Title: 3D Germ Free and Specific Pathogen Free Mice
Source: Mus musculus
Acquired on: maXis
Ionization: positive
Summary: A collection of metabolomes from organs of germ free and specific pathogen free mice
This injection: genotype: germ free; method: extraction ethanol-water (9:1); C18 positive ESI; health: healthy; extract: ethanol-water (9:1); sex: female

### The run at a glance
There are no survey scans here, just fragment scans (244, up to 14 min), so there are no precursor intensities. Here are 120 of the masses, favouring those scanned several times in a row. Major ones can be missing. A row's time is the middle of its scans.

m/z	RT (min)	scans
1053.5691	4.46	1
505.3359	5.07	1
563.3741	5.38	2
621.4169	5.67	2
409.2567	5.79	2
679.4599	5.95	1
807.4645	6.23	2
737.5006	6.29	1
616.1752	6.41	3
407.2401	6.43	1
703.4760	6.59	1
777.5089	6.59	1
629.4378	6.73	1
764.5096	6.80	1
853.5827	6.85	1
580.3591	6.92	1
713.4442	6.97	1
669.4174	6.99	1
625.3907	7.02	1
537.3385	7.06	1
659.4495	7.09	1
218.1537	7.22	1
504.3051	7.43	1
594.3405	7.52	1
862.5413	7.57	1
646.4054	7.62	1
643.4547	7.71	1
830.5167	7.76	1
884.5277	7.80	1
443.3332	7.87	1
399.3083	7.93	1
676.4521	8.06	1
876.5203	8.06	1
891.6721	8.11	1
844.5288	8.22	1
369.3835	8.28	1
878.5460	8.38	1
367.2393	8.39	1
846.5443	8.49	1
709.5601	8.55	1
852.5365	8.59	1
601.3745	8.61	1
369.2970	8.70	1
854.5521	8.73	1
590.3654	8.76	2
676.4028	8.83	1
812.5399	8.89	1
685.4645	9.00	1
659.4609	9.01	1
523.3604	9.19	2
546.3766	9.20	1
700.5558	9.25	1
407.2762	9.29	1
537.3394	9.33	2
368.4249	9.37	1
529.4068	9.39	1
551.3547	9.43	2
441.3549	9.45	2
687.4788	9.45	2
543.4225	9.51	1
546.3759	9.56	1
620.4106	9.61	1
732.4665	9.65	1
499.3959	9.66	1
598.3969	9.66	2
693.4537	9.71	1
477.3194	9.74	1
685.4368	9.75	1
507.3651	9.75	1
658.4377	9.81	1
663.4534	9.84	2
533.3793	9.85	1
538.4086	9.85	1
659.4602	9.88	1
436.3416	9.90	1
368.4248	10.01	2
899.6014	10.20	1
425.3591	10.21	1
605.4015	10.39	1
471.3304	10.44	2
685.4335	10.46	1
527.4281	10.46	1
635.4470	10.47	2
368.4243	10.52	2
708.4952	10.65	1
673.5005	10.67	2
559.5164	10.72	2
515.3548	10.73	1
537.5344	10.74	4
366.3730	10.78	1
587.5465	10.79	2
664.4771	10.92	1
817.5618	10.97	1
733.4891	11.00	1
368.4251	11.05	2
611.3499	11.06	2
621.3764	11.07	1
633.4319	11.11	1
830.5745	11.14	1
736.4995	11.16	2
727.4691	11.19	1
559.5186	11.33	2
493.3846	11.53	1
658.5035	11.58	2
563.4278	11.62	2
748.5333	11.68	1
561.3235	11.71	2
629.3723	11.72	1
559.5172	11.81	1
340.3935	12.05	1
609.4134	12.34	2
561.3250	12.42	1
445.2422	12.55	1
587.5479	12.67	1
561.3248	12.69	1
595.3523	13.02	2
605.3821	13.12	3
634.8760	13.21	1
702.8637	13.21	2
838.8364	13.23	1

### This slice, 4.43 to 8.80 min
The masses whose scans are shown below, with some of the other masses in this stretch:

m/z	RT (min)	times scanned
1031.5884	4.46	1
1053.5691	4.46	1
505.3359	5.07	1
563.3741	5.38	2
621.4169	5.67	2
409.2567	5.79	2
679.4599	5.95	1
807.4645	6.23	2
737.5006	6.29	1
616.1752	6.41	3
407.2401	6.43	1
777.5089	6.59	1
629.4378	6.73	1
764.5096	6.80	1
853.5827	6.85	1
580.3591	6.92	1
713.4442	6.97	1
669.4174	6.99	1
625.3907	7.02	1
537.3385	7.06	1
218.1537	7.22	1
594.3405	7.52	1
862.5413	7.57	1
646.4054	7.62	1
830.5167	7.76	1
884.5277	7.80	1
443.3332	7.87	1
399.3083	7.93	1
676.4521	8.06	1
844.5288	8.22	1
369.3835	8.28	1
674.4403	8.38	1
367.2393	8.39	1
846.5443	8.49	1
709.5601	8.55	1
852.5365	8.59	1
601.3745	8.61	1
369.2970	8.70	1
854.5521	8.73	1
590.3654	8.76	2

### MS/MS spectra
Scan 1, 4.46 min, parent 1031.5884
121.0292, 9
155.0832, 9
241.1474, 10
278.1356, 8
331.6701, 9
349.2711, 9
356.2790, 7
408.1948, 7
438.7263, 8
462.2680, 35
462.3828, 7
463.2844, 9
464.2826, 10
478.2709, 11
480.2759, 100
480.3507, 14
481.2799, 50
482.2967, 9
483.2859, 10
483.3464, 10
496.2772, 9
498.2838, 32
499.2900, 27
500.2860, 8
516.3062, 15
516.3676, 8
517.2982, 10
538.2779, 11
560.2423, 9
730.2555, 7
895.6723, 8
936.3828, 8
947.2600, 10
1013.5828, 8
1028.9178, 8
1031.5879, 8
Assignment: Fragment formulas: 1013.5828 C52H89N2O13S2+, 408.1948 C28H26NO2+, 121.0292 C7H5O2+. The ion is C52H91N2O14S2+. Estimated probability 1.00.

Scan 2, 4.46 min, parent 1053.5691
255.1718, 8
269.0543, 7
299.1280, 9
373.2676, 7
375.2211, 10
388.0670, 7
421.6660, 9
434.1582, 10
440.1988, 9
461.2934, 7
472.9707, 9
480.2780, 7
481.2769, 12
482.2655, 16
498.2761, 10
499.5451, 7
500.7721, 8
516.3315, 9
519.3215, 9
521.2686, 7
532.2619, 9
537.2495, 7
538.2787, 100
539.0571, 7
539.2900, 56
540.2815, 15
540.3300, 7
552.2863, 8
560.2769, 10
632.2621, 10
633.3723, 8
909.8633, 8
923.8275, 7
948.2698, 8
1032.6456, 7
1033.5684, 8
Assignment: The ion is C52H90N2NaO14S2+. Some main peaks are unassigned, so the spectrum may be mixed.

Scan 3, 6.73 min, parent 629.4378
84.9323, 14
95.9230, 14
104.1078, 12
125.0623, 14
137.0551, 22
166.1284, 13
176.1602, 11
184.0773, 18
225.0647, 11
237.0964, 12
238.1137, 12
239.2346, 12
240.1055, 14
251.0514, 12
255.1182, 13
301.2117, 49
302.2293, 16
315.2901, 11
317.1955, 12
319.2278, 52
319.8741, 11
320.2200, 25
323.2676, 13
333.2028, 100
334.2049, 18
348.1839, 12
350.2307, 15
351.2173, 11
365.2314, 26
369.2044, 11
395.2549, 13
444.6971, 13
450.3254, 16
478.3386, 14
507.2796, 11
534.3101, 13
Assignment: By mass alone: 104.1078 C5H14NO+.

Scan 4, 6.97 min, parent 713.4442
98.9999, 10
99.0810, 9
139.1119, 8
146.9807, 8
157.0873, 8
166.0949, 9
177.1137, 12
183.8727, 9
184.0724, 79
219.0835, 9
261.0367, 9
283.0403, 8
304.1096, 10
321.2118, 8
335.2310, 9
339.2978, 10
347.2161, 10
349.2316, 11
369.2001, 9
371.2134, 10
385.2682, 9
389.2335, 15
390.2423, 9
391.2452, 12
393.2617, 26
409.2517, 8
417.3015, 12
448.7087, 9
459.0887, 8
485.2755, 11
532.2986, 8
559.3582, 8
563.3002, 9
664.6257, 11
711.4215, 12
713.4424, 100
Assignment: By mass alone: 139.1119 C9H15O+, 99.0810 C6H11O+.

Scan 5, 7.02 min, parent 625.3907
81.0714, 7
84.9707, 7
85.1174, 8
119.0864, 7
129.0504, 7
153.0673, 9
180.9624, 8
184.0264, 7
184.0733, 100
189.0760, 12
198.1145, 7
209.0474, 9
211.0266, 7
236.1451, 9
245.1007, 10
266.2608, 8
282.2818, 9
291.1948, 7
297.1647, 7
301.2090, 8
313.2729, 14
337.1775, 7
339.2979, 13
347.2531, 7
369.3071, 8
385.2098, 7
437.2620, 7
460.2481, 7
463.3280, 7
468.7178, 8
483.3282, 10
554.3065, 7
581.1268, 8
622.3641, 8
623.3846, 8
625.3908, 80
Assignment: By mass alone: 119.0864 C9H11+.

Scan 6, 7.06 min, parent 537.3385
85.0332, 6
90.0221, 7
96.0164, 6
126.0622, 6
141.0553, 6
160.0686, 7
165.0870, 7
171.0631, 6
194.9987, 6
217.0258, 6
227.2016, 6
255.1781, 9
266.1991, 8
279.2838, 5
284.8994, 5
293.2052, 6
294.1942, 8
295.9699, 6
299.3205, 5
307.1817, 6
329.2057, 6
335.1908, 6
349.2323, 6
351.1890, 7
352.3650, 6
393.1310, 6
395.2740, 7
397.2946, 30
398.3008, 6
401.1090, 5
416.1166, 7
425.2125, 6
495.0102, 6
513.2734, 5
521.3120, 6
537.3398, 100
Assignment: By mass alone: 141.0553 C7H9O3+.

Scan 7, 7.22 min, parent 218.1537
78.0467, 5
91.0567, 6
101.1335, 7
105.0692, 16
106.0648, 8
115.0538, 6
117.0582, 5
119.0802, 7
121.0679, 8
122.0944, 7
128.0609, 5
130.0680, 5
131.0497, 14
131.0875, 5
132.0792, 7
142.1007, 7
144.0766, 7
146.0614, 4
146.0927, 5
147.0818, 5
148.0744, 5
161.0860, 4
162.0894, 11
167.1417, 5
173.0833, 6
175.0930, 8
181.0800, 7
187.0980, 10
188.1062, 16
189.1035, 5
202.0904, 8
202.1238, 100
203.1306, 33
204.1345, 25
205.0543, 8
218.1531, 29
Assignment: The ion is C14H20NO+. Estimated probability 0.96.

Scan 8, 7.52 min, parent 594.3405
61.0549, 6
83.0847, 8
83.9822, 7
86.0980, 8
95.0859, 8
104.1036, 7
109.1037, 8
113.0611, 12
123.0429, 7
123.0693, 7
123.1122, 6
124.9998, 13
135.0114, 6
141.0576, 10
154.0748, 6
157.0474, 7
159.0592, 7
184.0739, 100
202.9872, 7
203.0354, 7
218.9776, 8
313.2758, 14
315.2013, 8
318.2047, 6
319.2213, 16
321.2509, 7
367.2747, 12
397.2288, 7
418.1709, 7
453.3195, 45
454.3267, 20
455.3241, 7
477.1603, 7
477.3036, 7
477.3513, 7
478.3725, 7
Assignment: Fragments: 454.3267 C22H49NO6P+, 453.3195 C26H45O6+, 184.0739 C5H15NO4P+, 124.9998 C2H6O4P+, 95.0859 C7H11+, 83.0847 C6H11+. Tentative composition C28H53NO10P+. Estimated probability 0.84.

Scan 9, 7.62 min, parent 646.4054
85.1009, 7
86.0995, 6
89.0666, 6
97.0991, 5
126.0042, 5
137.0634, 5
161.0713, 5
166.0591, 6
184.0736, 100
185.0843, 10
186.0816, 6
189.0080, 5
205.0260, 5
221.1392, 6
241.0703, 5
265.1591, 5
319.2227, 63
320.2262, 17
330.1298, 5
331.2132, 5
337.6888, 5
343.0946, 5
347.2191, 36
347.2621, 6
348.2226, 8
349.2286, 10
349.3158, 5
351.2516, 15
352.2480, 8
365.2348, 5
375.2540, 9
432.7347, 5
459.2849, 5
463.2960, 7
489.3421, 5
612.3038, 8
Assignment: Tentative composition C33H61NO9P+. This scan alone may not settle the call.

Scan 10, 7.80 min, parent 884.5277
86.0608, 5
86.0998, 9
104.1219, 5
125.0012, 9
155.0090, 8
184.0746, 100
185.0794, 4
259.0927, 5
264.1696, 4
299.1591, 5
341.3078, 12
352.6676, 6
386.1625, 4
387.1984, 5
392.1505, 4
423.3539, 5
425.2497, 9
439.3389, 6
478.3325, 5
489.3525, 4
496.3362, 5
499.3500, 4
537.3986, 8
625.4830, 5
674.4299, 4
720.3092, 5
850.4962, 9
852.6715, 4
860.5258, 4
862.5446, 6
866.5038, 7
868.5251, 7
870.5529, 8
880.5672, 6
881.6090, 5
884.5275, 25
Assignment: Tentative composition C46H79NO13P+. This scan alone may not settle the call. Estimated probability 0.77.

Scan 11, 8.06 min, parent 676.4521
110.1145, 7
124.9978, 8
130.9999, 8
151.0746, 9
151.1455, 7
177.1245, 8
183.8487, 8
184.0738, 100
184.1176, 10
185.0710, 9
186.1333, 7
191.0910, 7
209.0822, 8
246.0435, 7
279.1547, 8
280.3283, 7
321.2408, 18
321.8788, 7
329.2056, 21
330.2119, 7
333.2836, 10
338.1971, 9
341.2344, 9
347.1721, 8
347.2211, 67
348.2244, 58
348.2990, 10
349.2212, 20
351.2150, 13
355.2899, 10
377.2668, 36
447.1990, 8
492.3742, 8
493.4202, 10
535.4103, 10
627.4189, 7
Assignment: Tentative composition C35H67NO9P+. This scan alone may not settle the call. Estimated probability 0.80.

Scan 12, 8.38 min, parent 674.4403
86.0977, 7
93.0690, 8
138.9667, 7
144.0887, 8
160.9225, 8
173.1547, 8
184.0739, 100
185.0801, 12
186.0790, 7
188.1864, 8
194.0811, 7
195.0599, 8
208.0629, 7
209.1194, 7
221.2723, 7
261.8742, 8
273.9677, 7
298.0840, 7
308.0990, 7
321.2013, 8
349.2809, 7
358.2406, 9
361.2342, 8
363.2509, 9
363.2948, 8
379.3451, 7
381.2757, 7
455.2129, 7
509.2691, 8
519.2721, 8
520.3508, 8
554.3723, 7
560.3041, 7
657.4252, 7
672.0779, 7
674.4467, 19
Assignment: Tentative composition C35H65NO9P+. This scan alone may not settle the call. Estimated probability 0.77.

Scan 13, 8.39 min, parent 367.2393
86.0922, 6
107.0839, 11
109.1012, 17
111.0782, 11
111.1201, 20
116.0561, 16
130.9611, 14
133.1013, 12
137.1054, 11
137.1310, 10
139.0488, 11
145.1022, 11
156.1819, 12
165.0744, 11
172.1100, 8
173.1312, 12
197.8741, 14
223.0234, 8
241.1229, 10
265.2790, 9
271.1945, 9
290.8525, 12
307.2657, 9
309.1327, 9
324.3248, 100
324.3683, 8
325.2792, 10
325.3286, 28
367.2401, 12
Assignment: By mass alone: 133.1013 C10H13+, 109.1012 C8H13+.

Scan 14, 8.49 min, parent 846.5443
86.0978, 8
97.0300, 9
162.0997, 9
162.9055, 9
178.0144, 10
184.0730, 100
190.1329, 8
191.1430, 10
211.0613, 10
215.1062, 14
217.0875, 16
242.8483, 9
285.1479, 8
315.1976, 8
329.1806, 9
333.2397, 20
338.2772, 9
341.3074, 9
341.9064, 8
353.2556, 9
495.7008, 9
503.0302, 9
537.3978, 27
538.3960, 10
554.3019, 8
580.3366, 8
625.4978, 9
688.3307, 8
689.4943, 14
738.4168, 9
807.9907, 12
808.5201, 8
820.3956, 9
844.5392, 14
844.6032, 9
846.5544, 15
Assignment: Ion C44H81NO12P+, likely [M+H]+ of C44H80NO12P; structure open. This scan alone may not settle the call. Estimated probability 0.70.

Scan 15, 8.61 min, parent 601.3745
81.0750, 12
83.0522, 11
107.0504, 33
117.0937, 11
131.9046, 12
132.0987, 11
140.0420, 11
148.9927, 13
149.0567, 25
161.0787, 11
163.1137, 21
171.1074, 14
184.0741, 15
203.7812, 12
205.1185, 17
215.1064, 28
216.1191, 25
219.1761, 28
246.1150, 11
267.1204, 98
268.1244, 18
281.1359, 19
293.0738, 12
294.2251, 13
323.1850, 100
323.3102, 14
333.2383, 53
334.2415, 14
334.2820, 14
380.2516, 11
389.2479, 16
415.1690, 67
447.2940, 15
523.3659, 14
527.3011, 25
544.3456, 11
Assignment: Tentative composition C35H53O8+. This scan alone may not settle the call.

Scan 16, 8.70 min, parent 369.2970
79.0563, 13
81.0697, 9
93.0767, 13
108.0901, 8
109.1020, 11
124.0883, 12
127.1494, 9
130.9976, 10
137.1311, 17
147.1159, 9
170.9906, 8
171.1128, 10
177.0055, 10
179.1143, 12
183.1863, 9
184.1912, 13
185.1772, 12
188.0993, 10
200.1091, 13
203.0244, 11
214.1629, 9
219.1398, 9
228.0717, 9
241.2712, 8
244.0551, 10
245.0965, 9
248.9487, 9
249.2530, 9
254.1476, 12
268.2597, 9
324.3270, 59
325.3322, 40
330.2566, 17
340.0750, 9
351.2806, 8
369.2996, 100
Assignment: By mass alone: 109.1020 C8H13+, 81.0697 C6H9+.

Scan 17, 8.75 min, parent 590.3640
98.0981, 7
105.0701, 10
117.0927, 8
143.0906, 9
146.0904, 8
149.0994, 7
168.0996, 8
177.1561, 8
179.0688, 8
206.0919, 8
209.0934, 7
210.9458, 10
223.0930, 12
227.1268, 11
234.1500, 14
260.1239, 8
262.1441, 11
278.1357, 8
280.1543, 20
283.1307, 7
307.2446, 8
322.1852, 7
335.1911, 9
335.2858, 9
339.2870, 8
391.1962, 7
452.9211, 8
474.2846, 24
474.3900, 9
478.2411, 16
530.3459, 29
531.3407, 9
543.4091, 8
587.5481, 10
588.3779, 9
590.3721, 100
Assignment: Neutral losses: C2H4O2 to 530.3459. By mass alone: 105.0701 C8H9+.

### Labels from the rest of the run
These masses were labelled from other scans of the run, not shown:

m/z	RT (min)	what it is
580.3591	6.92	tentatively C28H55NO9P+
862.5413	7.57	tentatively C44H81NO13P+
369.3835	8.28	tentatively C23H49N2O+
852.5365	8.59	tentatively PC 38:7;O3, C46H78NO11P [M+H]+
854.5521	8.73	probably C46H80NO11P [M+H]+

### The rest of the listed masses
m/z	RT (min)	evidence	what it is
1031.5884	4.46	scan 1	C52H91N2O14S2+
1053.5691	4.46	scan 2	probably C52H90N2NaO14S2+ (the spectrum may be mixed)
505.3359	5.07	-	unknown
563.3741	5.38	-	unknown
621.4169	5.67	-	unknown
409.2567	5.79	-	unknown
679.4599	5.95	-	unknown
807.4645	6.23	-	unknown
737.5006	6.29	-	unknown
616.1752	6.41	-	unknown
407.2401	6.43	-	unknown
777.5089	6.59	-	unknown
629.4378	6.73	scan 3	unknown
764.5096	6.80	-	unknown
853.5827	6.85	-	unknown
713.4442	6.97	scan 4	unknown
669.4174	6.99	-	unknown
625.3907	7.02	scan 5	unknown
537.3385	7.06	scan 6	unknown
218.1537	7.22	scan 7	C14H20NO+
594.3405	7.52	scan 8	tentatively C28H53NO10P+
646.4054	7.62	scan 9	tentatively C33H61NO9P+
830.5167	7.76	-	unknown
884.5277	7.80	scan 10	tentatively C46H79NO13P+
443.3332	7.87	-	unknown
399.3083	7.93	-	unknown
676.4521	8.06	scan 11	tentatively C35H67NO9P+
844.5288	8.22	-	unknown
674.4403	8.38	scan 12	tentatively C35H65NO9P+
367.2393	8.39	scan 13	unknown
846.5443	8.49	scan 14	probably C44H80NO12P [M+H]+
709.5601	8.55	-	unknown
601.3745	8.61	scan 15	tentatively C35H53O8+
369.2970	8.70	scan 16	unknown
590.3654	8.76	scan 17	unknown